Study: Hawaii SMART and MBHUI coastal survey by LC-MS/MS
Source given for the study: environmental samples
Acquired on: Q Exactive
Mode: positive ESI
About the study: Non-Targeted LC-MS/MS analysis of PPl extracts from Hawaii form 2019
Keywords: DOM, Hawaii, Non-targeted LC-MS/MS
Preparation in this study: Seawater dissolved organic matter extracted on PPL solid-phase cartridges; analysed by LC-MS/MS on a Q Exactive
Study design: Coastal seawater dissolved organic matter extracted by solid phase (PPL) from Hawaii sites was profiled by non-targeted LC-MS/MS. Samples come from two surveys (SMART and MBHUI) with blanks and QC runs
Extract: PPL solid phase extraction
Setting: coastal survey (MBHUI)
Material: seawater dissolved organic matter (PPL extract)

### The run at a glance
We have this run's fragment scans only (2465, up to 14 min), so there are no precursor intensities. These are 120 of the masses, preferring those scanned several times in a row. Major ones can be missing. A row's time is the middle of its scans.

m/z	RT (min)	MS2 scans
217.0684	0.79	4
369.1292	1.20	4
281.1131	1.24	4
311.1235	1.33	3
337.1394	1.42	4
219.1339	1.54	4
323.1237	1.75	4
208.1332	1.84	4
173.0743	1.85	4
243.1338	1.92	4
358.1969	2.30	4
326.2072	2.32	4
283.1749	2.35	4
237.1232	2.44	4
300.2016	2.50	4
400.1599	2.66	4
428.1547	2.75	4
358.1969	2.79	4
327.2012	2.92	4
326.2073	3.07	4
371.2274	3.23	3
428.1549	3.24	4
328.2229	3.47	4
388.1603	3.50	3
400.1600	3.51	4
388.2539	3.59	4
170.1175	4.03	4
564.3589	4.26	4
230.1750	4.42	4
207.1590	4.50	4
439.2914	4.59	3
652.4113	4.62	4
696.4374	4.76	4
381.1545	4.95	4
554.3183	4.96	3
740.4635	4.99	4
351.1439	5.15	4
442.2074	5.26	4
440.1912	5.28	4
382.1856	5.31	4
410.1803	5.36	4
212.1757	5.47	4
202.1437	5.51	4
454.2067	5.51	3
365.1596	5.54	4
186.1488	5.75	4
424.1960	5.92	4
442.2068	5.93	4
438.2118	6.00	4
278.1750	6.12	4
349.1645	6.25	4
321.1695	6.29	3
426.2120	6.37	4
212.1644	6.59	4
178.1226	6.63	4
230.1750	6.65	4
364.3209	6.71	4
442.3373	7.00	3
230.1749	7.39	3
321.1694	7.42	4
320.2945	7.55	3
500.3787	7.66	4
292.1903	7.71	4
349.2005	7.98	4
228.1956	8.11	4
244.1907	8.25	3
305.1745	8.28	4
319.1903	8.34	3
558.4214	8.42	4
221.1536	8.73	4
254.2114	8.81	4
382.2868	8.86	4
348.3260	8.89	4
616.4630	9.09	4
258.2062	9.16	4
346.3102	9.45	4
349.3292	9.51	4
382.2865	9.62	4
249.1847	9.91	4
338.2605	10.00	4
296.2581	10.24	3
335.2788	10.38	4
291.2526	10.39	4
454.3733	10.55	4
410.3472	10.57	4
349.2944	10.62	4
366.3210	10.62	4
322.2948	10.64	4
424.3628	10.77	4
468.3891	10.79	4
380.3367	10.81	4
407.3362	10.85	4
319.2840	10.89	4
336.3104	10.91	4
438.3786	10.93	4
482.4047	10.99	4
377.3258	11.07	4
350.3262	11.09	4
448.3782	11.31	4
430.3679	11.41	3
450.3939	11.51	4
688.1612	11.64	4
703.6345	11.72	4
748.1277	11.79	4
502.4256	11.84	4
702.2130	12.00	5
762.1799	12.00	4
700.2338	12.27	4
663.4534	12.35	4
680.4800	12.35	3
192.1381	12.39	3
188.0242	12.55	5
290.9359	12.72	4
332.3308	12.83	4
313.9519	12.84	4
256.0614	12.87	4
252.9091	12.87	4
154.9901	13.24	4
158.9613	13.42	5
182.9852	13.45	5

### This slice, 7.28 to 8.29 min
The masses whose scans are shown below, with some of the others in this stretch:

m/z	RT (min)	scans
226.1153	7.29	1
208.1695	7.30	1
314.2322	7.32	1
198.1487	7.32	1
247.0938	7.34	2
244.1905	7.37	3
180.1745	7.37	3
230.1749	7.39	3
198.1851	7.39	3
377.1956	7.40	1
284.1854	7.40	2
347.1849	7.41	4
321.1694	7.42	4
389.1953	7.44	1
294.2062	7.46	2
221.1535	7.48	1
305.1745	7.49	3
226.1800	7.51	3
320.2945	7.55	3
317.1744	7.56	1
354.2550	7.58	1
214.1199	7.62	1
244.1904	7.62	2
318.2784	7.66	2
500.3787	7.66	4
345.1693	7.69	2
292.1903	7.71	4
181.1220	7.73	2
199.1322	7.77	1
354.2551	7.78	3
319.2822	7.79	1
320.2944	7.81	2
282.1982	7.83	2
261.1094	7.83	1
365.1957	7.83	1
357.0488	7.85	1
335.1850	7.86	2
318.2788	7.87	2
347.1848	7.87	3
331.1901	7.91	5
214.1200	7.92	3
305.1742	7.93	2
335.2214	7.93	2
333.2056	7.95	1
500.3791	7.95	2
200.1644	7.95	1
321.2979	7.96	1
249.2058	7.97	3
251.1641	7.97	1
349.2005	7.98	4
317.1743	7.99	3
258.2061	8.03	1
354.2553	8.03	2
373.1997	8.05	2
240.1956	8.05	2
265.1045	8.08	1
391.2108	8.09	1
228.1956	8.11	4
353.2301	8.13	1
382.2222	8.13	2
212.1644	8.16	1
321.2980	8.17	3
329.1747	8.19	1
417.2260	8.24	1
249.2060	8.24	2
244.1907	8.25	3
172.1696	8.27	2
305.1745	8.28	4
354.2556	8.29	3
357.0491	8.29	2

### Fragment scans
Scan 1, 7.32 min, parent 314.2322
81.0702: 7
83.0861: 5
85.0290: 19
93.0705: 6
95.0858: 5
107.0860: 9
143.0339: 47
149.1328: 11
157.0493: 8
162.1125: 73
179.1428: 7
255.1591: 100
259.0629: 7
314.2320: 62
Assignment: Ion formula C17H32NO4+; adduct and structure open. Estimated probability 1.00. Likely class: Fatty Acyls.
Peak assignments:
81.0702: C6H9+
83.0861: C6H11+
85.0290: C4H5O2+
93.0705: C7H9+
95.0858: C7H11+
107.0860: C8H11+
143.0339: C6H7O4+ loss of C11H25N
149.1328: C11H17+ loss of C6H15NO4
157.0493: C7H9O4+ loss of C10H23N
162.1125: C7H16NO3+ loss of C10H16O
179.1428: C12H19O+ loss of C5H13NO3
255.1591: C14H23O4+ loss of C3H9N
314.2320: C17H32NO4+ precursor

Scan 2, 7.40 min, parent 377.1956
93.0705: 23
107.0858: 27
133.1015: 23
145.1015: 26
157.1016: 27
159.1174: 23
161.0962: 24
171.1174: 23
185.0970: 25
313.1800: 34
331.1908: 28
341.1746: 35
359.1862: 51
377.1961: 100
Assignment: Ion C21H29O6+, likely [M+H]+ of C21H28O6; structure open. Estimated probability 0.91.
Peak assignments:
93.0705: C7H9+
107.0858: C8H11+
133.1015: C10H13+
145.1015: C11H13+
157.1016: C12H13+
159.1174: C12H15+
161.0962: C11H13O+
171.1174: C13H15+
185.0970: C13H13O+ loss of C8H16O5
313.1800: C20H25O3+ loss of CH2O2 + H2O
331.1908: C20H27O4+ loss of CH2O2
341.1746: C21H25O4+ loss of 2 H2O
359.1862: C21H27O5+ loss of H2O
377.1961: C21H29O6+ precursor

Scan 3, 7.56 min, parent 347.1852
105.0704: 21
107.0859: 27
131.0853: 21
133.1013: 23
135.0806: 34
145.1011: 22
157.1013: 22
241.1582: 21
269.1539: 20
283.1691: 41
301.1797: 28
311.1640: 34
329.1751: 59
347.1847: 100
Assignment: Ion formula C20H27O5+; adduct and structure open. Estimated probability 1.00.
Peak assignments:
105.0704: C8H9+
107.0859: C8H11+
131.0853: C10H11+
133.1013: C10H13+
135.0806: C9H11O+
145.1011: C11H13+
157.1013: C12H13+ loss of C8H14O5
269.1539: C18H21O2+ loss of C2H6O3
283.1691: C19H23O2+ loss of CH2O2 + H2O
301.1797: C19H25O3+ loss of CH2O2
311.1640: C20H23O3+ loss of 2 H2O
329.1751: C20H25O4+ loss of H2O
347.1847: C20H27O5+ precursor

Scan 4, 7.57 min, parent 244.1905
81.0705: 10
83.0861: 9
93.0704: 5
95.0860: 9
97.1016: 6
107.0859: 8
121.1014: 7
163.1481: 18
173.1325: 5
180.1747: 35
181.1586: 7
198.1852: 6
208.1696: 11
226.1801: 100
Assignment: Ion C13H26NO3+, likely [M+H]+ of C13H25NO3; structure open. Estimated probability 0.99. Likely class: Fatty Acyls.
Candidates for C13H25NO3 [M+H]+, with the chance of each:
13-amino-13-oxotridecanoic acid, NC(=O)CCCCCCCCCCCC(=O)O (in silico) (0.21)
none of these (0.79)
Peak assignments:
81.0705: C6H9+ loss of C7H17NO3
83.0861: C6H11+ loss of C7H15NO3
93.0704: C7H9+
95.0860: C7H11+ loss of C6H15NO3
97.1016: C7H13+ loss of C6H13NO3
107.0859: C8H11+
121.1014: C9H13+
163.1481: C12H19+
173.1325: C13H17+
180.1747: C12H22N+ loss of CH2O2 + H2O
181.1586: C12H21O+ loss of CH5NO2
198.1852: C12H24NO+ loss of CH2O2
208.1696: C13H22NO+ loss of 2 H2O
226.1801: C13H24NO2+ loss of H2O

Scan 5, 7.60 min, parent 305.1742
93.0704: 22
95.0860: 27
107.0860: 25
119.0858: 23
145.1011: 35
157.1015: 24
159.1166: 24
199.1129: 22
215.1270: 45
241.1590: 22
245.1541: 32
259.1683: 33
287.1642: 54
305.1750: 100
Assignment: Ion formula C18H25O4+; adduct and structure open. Estimated probability 1.00.
Peak assignments:
93.0704: C7H9+
95.0860: C7H11+
107.0860: C8H11+ loss of C10H14O4
119.0858: C9H11+ loss of C9H14O4
145.1011: C11H13+ loss of C7H12O4
157.1015: C12H13+ loss of C6H12O4
159.1166: C12H15+ loss of C6H10O4
199.1129: C14H15O+ loss of C4H10O3
241.1590: C17H21O+ loss of CH2O2 + H2O
245.1541: C16H21O2+ loss of C2H4O2
287.1642: C18H23O3+ loss of H2O
305.1750: C18H25O4+ precursor

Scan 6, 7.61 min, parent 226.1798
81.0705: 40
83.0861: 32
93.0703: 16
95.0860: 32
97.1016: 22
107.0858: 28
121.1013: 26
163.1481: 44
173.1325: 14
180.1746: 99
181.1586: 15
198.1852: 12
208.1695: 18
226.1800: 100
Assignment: Level 3: related to the [M+H-H2O]+ ion of Brassylic acid, O=C(O)CCCCCCCCCCCC(=O)O, with +HN -O (-0.9840 Da). (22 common, 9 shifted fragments) That gives C13H24NO2+. Reads as O replaced by NH (such as acid to amide). Treat the relationship as a lead only.
Peak assignments:
81.0705: C6H9+ loss of C7H15NO2
83.0861: C6H11+ loss of C7H13NO2
93.0703: C7H9+ loss of C6H15NO2
95.0860: C7H11+ loss of C6H13NO2
97.1016: C7H13+ loss of C6H11NO2
107.0858: C8H11+ loss of C5H13NO2
121.1013: C9H13+ loss of C4H11NO2
163.1481: C12H19+ loss of CH5NO2
173.1325: C13H17+ loss of 2 H2O + NH3
180.1746: C12H22N+ loss of CH2O2
181.1586: C12H21O+ loss of CH3NO
208.1695: C13H22NO+ loss of H2O
226.1800: C13H24NO2+ precursor

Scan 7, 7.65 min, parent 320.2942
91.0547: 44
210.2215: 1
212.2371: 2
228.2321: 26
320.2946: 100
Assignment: Ion C21H38NO+, likely [M]+ of C21H38NO; structure open. Estimated probability 0.92. Likely class: Benzene and substituted derivatives.
Candidates for C21H38NO [M]+, with the chance of each:
benzyl-(12-hydroxydodecyl)-dimethylazanium, C[N+](C)(CCCCCCCCCCCCO)Cc1ccccc1 (0.48)
benzyl-(2-hydroxydodecyl)-dimethylazanium, CCCCCCCCCCC(O)C[N+](C)(C)Cc1ccccc1 (0.12)
benzyl-(11-hydroxydodecyl)-dimethylazanium, CC(O)CCCCCCCCCC[N+](C)(C)Cc1ccccc1 (0.10)
none of these (0.30)
Peak assignments:
91.0547: C7H7+
212.2371: C14H30N+ loss of C7H8O
228.2321: C14H30NO+ loss of C7H8
320.2946: C21H38NO+ precursor

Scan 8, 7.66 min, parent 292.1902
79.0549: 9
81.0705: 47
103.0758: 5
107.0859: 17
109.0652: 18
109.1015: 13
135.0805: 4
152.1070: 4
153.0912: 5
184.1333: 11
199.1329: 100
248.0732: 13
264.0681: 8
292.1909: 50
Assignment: Ion formula C17H26NO3+; adduct and structure open. Estimated probability 0.97.
Peak assignments:
79.0549: C6H7+
81.0705: C6H9+
103.0758: C5H11O2+ loss of C12H15NO
107.0859: C8H11+ loss of C9H15NO3
109.0652: C7H9O+ loss of C10H17NO2
109.1015: C8H13+ loss of C9H13NO3
153.0912: C9H13O2+ loss of C8H13NO
184.1333: C10H18NO2+ loss of C7H8O
199.1329: C11H19O3+ loss of C6H7N
292.1909: C17H26NO3+ precursor

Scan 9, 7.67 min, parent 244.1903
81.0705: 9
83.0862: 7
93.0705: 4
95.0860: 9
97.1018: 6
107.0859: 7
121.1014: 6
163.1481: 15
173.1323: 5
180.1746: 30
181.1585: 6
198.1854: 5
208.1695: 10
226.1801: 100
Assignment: Ion C13H26NO3+, likely [M+H]+ of C13H25NO3; structure open. Estimated probability 0.99. Likely class: Fatty Acyls.
Candidates for C13H25NO3 [M+H]+, with the chance of each:
13-amino-13-oxotridecanoic acid, NC(=O)CCCCCCCCCCCC(=O)O (in silico) (0.21)
none of these (0.79)
Peak assignments:
81.0705: C6H9+ loss of C7H17NO3
83.0862: C6H11+ loss of C7H15NO3
95.0860: C7H11+ loss of C6H15NO3
97.1018: C7H13+ loss of C6H13NO3
107.0859: C8H11+
121.1014: C9H13+
163.1481: C12H19+
173.1323: C13H17+
180.1746: C12H22N+ loss of CH2O2 + H2O
181.1585: C12H21O+ loss of CH5NO2
198.1854: C12H24NO+ loss of CH2O2
208.1695: C13H22NO+ loss of 2 H2O
226.1801: C13H24NO2+ loss of H2O

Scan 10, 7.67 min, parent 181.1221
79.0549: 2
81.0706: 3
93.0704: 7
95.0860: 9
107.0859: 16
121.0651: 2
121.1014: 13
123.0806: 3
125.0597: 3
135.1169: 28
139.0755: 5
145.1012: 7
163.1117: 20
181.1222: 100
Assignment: [M+H]+ of Dihydroactinidiolide (C11H16O2); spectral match. CC1(C)CCCC2(C)OC(=O)C=C12. Class: Organoheterocyclic compounds / Benzofurans.
Peak assignments:
79.0549: C6H7+ loss of C5H10O2
81.0706: C6H9+ loss of C5H8O2
93.0704: C7H9+ loss of C4H8O2
95.0860: C7H11+ loss of C4H6O2
107.0859: C8H11+ loss of C3H6O2
121.0651: C8H9O+ loss of C3H8O
121.1014: C9H13+ loss of C2H4O2
123.0806: C8H11O+ loss of C3H6O
125.0597: C7H9O2+ loss of C4H8
135.1169: C10H15+ loss of CH2O2
139.0755: C8H11O2+ loss of C3H6
145.1012: C11H13+ loss of 2 H2O
163.1117: C11H15O+ loss of H2O
181.1222: C11H17O2+ precursor

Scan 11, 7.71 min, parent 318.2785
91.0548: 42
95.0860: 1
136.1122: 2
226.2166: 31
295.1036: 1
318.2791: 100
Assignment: Ion formula C21H36NO+; adduct and structure open. Estimated probability 1.00. Likely class: Benzene and substituted derivatives.
Peak assignments:
91.0548: C7H7+
136.1122: C9H14N+ loss of C12H22O
226.2166: C14H28NO+ loss of C7H8
318.2791: C21H36NO+ precursor

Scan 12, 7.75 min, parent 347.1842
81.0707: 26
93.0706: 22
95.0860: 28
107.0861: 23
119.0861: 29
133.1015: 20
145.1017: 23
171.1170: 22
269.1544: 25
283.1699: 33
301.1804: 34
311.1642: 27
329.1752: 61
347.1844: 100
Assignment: Ion formula probably C20H27O5+. Estimated probability 0.73.
Peak assignments:
81.0707: C6H9+
93.0706: C7H9+
95.0860: C7H11+
107.0861: C8H11+
119.0861: C9H11+
133.1015: C10H13+
145.1017: C11H13+
171.1170: C13H15+ loss of C7H12O5
269.1544: C18H21O2+ loss of C2H6O3
283.1699: C19H23O2+ loss of CH2O2 + H2O
301.1804: C19H25O3+ loss of CH2O2
311.1642: C20H23O3+ loss of 2 H2O
329.1752: C20H25O4+ loss of H2O
347.1844: C20H27O5+ precursor

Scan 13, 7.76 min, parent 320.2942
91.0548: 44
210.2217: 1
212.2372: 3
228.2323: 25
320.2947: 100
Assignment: Ion formula C21H38NO+; adduct and structure open. Estimated probability 1.00. Likely class: Benzene and substituted derivatives.
Candidates for C21H38NO [M]+, with the chance of each:
benzyl-(2-hydroxydodecyl)-dimethylazanium, CCCCCCCCCCC(O)C[N+](C)(C)Cc1ccccc1 (0.18)
benzyl-(12-hydroxydodecyl)-dimethylazanium, C[N+](C)(CCCCCCCCCCCCO)Cc1ccccc1 (0.12)
benzyl-(11-hydroxydodecyl)-dimethylazanium, CC(O)CCCCCCCCCC[N+](C)(C)Cc1ccccc1 (0.05)
none of these (0.65)
Peak assignments:
91.0548: C7H7+
212.2372: C14H30N+ loss of C7H8O
228.2323: C14H30NO+ loss of C7H8
320.2947: C21H38NO+ precursor

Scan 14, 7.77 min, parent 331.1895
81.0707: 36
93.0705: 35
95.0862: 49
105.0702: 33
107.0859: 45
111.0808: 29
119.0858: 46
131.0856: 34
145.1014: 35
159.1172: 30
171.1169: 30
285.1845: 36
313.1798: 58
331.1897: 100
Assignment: Ion formula C20H27O4+; adduct and structure open. Estimated probability 1.00.
Peak assignments:
81.0707: C6H9+
93.0705: C7H9+
95.0862: C7H11+
105.0702: C8H9+
107.0859: C8H11+
111.0808: C7H11O+
119.0858: C9H11+
131.0856: C10H11+
145.1014: C11H13+ loss of C9H14O4
159.1172: C12H15+ loss of C8H12O4
171.1169: C13H15+ loss of C7H12O4
313.1798: C20H25O3+ loss of H2O
331.1897: C20H27O4+ precursor

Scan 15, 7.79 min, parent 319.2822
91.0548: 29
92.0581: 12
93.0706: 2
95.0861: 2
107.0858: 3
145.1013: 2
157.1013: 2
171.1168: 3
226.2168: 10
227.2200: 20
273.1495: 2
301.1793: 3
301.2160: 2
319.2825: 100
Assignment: Ion C21H36NO+, likely [M]+ of C21H36NO; structure open. Estimated probability 0.79. Likely class: Benzene and substituted derivatives. What was isolated is the M+1 isotope of that ion.

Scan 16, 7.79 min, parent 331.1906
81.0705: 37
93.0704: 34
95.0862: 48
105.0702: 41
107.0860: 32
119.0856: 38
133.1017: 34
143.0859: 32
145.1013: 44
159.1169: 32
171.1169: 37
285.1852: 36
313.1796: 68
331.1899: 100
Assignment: Ion formula C20H27O4+; adduct and structure open. Estimated probability 1.00.
Peak assignments:
81.0705: C6H9+
93.0704: C7H9+
95.0862: C7H11+
105.0702: C8H9+
107.0860: C8H11+
119.0856: C9H11+
133.1017: C10H13+ loss of C10H14O4
143.0859: C11H11+ loss of C9H16O4
145.1013: C11H13+ loss of C9H14O4
159.1169: C12H15+ loss of C8H12O4
171.1169: C13H15+ loss of C7H12O4
285.1852: C19H25O2+ loss of CH2O2
313.1796: C20H25O3+ loss of H2O
331.1899: C20H27O4+ precursor

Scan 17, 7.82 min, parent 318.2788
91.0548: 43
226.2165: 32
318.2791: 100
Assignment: Ion formula C21H36NO+; adduct and structure open. Estimated probability 1.00. Likely class: Benzene and substituted derivatives.
Peak assignments:
91.0548: C7H7+
226.2165: C14H28NO+ loss of C7H8
318.2791: C21H36NO+ precursor

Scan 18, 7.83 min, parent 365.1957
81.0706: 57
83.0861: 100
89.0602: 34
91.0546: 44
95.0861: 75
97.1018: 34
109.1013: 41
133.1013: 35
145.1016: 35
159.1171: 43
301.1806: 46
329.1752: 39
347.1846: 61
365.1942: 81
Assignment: Ion C20H29O6+, likely [M+H]+ of C20H28O6; structure open. Estimated probability 0.93.
Peak assignments:
81.0706: C6H9+
83.0861: C6H11+
89.0602: C4H9O2+
91.0546: C7H7+
95.0861: C7H11+
97.1018: C7H13+
109.1013: C8H13+
133.1013: C10H13+
145.1016: C11H13+
159.1171: C12H15+
301.1806: C19H25O3+ loss of CH2O2 + H2O
329.1752: C20H25O4+ loss of 2 H2O
365.1942: C20H29O6+ precursor

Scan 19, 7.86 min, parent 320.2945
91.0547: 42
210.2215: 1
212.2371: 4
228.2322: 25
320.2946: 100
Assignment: Ion C21H38NO+, likely [M]+ of C21H38NO; structure open. Estimated probability 0.93. Likely class: Benzene and substituted derivatives.
Candidates for C21H38NO [M]+, with the chance of each:
benzyl-(12-hydroxydodecyl)-dimethylazanium, C[N+](C)(CCCCCCCCCCCCO)Cc1ccccc1 (0.48)
benzyl-(2-hydroxydodecyl)-dimethylazanium, CCCCCCCCCCC(O)C[N+](C)(C)Cc1ccccc1 (0.12)
benzyl-(11-hydroxydodecyl)-dimethylazanium, CC(O)CCCCCCCCCC[N+](C)(C)Cc1ccccc1 (0.10)
none of these (0.30)
Peak assignments:
91.0547: C7H7+
212.2371: C14H30N+ loss of C7H8O
228.2322: C14H30NO+ loss of C7H8
320.2946: C21H38NO+ precursor

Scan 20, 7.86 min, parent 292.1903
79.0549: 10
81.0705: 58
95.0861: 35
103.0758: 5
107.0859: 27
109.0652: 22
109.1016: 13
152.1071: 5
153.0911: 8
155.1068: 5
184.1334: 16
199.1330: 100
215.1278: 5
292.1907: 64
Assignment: Ion formula C17H26NO3+; adduct and structure open. Estimated probability 0.97.
Peak assignments:
79.0549: C6H7+
81.0705: C6H9+
95.0861: C7H11+ loss of C10H15NO3
103.0758: C5H11O2+ loss of C12H15NO
107.0859: C8H11+ loss of C9H15NO3
109.0652: C7H9O+ loss of C10H17NO2
109.1016: C8H13+ loss of C9H13NO3
152.1071: C9H14NO+ loss of C8H12O2
153.0911: C9H13O2+ loss of C8H13NO
155.1068: C9H15O2+ loss of C8H11NO
184.1334: C10H18NO2+ loss of C7H8O
199.1330: C11H19O3+ loss of C6H7N
292.1907: C17H26NO3+ precursor

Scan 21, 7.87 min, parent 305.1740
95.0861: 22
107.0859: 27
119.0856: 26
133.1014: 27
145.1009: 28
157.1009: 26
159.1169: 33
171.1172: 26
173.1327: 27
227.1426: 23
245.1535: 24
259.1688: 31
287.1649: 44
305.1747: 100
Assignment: Ion formula C18H25O4+; adduct and structure open. Estimated probability 1.00.
Peak assignments:
95.0861: C7H11+
107.0859: C8H11+ loss of C10H14O4
119.0856: C9H11+ loss of C9H14O4
133.1014: C10H13+ loss of C8H12O4
145.1009: C11H13+ loss of C7H12O4
157.1009: C12H13+ loss of C6H12O4
159.1169: C12H15+ loss of C6H10O4
171.1172: C13H15+ loss of C5H10O4
173.1327: C13H17+ loss of C5H8O4
245.1535: C16H21O2+ loss of C2H4O2
287.1649: C18H23O3+ loss of H2O
305.1747: C18H25O4+ precursor

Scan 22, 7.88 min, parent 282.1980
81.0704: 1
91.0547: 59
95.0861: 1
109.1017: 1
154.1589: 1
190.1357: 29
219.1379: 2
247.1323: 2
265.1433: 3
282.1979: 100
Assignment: Ion formula probably C17H29ClN+. Estimated probability 0.52. Likely class: Benzene and substituted derivatives.
Peak assignments:
91.0547: C7H7+ loss of C10H22ClN
190.1357: C10H21ClN+ loss of C7H8
282.1979: C17H29ClN+ precursor

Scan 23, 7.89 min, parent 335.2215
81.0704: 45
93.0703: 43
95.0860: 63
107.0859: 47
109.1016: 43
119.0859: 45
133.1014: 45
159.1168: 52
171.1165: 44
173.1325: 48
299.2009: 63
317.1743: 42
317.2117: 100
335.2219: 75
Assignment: Ion formula C20H31O4+; adduct and structure open. Estimated probability 1.00.
Peak assignments:
81.0704: C6H9+
93.0703: C7H9+
95.0860: C7H11+
107.0859: C8H11+
109.1016: C8H13+
119.0859: C9H11+
133.1014: C10H13+
159.1168: C12H15+ loss of C8H16O4
171.1165: C13H15+ loss of C7H16O4
173.1325: C13H17+ loss of C7H14O4
299.2009: C20H27O2+ loss of 2 H2O
317.2117: C20H29O3+ loss of H2O
335.2219: C20H31O4+ precursor

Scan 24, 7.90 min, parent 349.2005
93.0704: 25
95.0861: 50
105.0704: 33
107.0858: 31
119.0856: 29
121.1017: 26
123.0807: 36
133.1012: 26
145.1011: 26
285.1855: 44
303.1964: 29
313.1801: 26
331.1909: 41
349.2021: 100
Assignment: Ion C20H29O5+, likely [M+H]+ of C20H28O5; structure open. Estimated probability 0.80.
Peak assignments:
93.0704: C7H9+
95.0861: C7H11+
105.0704: C8H9+
107.0858: C8H11+
119.0856: C9H11+
121.1017: C9H13+
123.0807: C8H11O+
133.1012: C10H13+
145.1011: C11H13+
285.1855: C19H25O2+ loss of CH2O2 + H2O
303.1964: C19H27O3+ loss of CH2O2
313.1801: C20H25O3+ loss of 2 H2O
331.1909: C20H27O4+ loss of H2O
349.2021: C20H29O5+ precursor

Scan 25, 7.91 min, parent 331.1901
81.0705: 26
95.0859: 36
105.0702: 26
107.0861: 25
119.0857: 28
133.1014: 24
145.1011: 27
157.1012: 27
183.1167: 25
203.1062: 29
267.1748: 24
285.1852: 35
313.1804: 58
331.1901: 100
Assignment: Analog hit: 3,8,12,16-tetramethyl-7,18-dioxatricyclo[13.3.0.06,8]octadeca-2,11,15-trien-17-one | CC1=CCCC2(C)OC2CCC(C)=CC2OC(=O)C(C)=C2CC1 | [M+H]+ | delta +13.9793 | +O -H2. (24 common, 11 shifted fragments) That gives C20H26O4 ([M+H]+). The scaffold is a hypothesis.
Peak assignments:
81.0705: C6H9+
95.0859: C7H11+
105.0702: C8H9+
107.0861: C8H11+
119.0857: C9H11+
133.1014: C10H13+ loss of C10H14O4
145.1011: C11H13+ loss of C9H14O4
157.1012: C12H13+ loss of C8H14O4
183.1167: C14H15+ loss of C6H12O4
267.1748: C19H23O+ loss of CH2O2 + H2O
285.1852: C19H25O2+ loss of CH2O2
313.1804: C20H25O3+ loss of H2O
331.1901: C20H27O4+ precursor

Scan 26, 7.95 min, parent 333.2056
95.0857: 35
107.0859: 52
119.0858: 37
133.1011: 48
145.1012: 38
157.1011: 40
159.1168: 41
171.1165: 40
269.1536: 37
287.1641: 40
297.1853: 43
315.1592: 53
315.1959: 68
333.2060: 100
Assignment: Ion formula C20H29O4+; adduct and structure open. Estimated probability 1.00.
Peak assignments:
95.0857: C7H11+
107.0859: C8H11+
119.0858: C9H11+
133.1011: C10H13+
145.1012: C11H13+ loss of C9H16O4
157.1011: C12H13+ loss of C8H16O4
159.1168: C12H15+ loss of C8H14O4
171.1165: C13H15+ loss of C7H14O4
269.1536: C18H21O2+
287.1641: C18H23O3+ loss of C2H6O
297.1853: C20H25O2+ loss of 2 H2O
315.1959: C20H27O3+ loss of H2O
333.2060: C20H29O4+ precursor

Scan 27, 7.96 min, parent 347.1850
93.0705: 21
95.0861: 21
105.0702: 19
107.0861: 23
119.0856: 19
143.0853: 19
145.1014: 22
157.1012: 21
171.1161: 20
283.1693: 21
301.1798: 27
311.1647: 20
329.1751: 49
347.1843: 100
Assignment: Ion formula C20H27O5+; adduct and structure open. Estimated probability 1.00.
Peak assignments:
93.0705: C7H9+
95.0861: C7H11+
105.0702: C8H9+
107.0861: C8H11+
119.0856: C9H11+
143.0853: C11H11+
145.1014: C11H13+
157.1012: C12H13+ loss of C8H14O5
283.1693: C19H23O2+ loss of CH2O2 + H2O
301.1798: C19H25O3+ loss of CH2O2
311.1647: C20H23O3+ loss of 2 H2O
329.1751: C20H25O4+ loss of H2O
347.1843: C20H27O5+ precursor

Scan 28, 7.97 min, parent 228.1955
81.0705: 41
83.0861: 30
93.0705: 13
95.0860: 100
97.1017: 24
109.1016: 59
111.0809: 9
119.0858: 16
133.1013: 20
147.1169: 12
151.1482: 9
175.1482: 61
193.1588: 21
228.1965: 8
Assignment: Ion formula C13H26NO2+; adduct and structure open. Estimated probability 1.00. Likely class: Fatty Acyls.
Peak assignments:
81.0705: C6H9+ loss of C7H17NO2
83.0861: C6H11+ loss of C7H15NO2
93.0705: C7H9+
95.0860: C7H11+ loss of C6H15NO2
97.1017: C7H13+ loss of C6H13NO2
109.1016: C8H13+ loss of C5H13NO2
111.0809: C7H11O+ loss of C6H15NO
119.0858: C9H11+
133.1013: C10H13+
147.1169: C11H15+
151.1482: C11H19+ loss of C2H7NO2
175.1482: C13H19+ loss of 2 H2O + NH3
193.1588: C13H21O+ loss of H2O + NH3
228.1965: C13H26NO2+ precursor

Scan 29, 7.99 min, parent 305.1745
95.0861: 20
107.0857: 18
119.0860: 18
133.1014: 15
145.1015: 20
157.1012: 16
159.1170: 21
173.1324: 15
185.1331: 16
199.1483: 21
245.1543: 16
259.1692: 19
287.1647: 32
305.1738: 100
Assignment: Ion formula C18H25O4+; adduct and structure open. Estimated probability 1.00.
Peak assignments:
95.0861: C7H11+
107.0857: C8H11+ loss of C10H14O4
119.0860: C9H11+ loss of C9H14O4
133.1014: C10H13+ loss of C8H12O4
145.1015: C11H13+ loss of C7H12O4
157.1012: C12H13+ loss of C6H12O4
159.1170: C12H15+ loss of C6H10O4
173.1324: C13H17+ loss of C5H8O4
185.1331: C14H17+ loss of C4H8O4
199.1483: C15H19+ loss of C3H6O4
245.1543: C16H21O2+ loss of C2H4O2
259.1692: C17H23O2+ loss of CH2O2
287.1647: C18H23O3+ loss of H2O
305.1738: C18H25O4+ precursor

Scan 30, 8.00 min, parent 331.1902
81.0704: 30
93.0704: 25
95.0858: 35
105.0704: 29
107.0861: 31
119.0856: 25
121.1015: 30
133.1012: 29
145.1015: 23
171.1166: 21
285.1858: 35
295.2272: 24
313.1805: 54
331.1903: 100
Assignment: Ion formula C20H27O4+; adduct and structure open. Estimated probability 1.00.
Peak assignments:
81.0704: C6H9+
93.0704: C7H9+
95.0858: C7H11+
105.0704: C8H9+
107.0861: C8H11+
119.0856: C9H11+
121.1015: C9H13+
133.1012: C10H13+ loss of C10H14O4
145.1015: C11H13+ loss of C9H14O4
171.1166: C13H15+ loss of C7H12O4
285.1858: C19H25O2+ loss of CH2O2
313.1805: C20H25O3+ loss of H2O
331.1903: C20H27O4+ precursor

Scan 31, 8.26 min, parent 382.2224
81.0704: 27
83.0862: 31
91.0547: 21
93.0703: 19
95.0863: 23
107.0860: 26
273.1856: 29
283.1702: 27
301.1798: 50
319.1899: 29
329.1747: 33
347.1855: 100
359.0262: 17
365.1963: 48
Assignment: Ion C20H32NO6+, likely [M+NH4]+ of C20H28O6; structure open. Estimated probability 0.95.
Peak assignments:
81.0704: C6H9+
83.0862: C6H11+
91.0547: C7H7+
93.0703: C7H9+
95.0863: C7H11+
107.0860: C8H11+
273.1856: C18H25O2+ loss of C2H7NO4
283.1702: C19H23O2+
301.1798: C19H25O3+
329.1747: C20H25O4+ loss of 2 H2O + NH3
347.1855: C20H27O5+ loss of H2O + NH3
365.1963: C20H29O6+ loss of NH3

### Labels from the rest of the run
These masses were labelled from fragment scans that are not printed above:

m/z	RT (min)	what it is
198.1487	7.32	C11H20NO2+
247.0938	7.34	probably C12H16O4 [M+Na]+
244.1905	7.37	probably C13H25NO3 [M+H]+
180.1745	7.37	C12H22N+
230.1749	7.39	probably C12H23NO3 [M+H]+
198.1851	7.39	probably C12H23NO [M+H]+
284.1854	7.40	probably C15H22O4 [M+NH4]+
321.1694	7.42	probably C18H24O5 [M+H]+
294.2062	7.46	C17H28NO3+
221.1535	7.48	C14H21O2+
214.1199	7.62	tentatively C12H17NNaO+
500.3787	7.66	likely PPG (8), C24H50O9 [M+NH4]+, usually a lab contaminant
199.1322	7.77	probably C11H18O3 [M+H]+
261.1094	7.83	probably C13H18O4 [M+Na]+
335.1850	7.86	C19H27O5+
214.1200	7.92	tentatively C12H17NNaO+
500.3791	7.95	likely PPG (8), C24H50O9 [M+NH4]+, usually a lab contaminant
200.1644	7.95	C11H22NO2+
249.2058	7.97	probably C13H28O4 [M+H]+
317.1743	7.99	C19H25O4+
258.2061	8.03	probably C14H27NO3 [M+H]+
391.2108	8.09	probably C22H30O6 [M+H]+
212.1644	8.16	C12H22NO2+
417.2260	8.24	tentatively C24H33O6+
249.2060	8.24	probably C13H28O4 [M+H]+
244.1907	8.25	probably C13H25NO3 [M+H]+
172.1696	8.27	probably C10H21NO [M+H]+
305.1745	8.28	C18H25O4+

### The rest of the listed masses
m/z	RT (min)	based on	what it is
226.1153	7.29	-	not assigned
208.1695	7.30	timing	probably [M+H-2H2O]+ of the molecule that gives 244.1905 (C13H25NO3)
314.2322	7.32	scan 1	C17H32NO4+
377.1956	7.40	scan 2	probably C21H28O6 [M+H]+
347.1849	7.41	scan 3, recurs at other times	C20H27O5+ (perhaps background, or a peak's tail)
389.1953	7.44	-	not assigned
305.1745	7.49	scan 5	C18H25O4+
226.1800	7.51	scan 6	C13H24NO2+
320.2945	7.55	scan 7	probably C21H38NO [M]+
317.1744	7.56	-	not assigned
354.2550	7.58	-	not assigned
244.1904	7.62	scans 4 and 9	probably C13H25NO3 [M+H]+
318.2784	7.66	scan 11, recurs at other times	C21H36NO+ (perhaps background, or a peak's tail)
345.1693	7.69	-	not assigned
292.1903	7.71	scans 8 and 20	C17H26NO3+
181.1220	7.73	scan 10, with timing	putatively Dihydroactinidiolide, C11H16O2 [M+H]+, though it may just be [M+H-H2O]+ of the molecule that gives 199.1322 (C11H18O3)
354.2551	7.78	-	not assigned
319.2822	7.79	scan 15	perhaps an isotope peak of C21H36NO+
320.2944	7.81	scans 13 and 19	probably C21H38NO [M]+
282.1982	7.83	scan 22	tentatively C17H29ClN+
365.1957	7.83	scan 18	probably C20H28O6 [M+H]+
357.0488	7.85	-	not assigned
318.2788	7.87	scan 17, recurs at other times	C21H36NO+ (perhaps background, or a peak's tail)
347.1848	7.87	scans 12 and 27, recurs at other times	tentatively C20H27O5+ (perhaps background, or a peak's tail)
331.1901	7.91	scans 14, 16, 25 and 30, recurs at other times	probably C20H26O4 [M+H]+ (perhaps background, or a peak's tail)
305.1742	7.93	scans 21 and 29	C18H25O4+
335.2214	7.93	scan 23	C20H31O4+
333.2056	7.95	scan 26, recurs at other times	C20H29O4+ (perhaps background, or a peak's tail)
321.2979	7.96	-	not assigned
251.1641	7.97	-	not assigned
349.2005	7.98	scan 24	probably C20H28O5 [M+H]+
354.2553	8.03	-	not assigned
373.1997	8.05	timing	probably [M+H-H2O]+ of the molecule that gives 391.2108 (C22H30O6)
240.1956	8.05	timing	probably [M+H-H2O]+ of the molecule that gives 258.2061 (C14H27NO3)
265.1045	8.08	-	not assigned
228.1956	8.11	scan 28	C13H26NO2+
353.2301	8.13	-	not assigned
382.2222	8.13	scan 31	probably C20H28O6 [M+NH4]+
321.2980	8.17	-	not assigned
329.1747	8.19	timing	probably [M+H-2H2O]+ of the molecule that gives 382.2222 (C20H28O6)
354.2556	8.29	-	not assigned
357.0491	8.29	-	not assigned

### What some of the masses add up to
- At 7.37 min, 2 masses probably come from one molecule, C13H25NO3: 244.1905 [M+H]+ and 208.1695 [M+H-2H2O]+.
- At 8.03 min, 2 masses probably come from one molecule, C14H27NO3: 258.2061 [M+H]+ and 240.1956 [M+H-H2O]+.
- At 8.09 min, 2 masses probably come from one molecule, C22H30O6: 391.2108 [M+H]+ and 373.1997 [M+H-H2O]+.
- At 8.13 min, 2 masses probably come from one molecule, C20H28O6: 382.2222 [M+NH4]+ and 329.1747 [M+H-2H2O]+.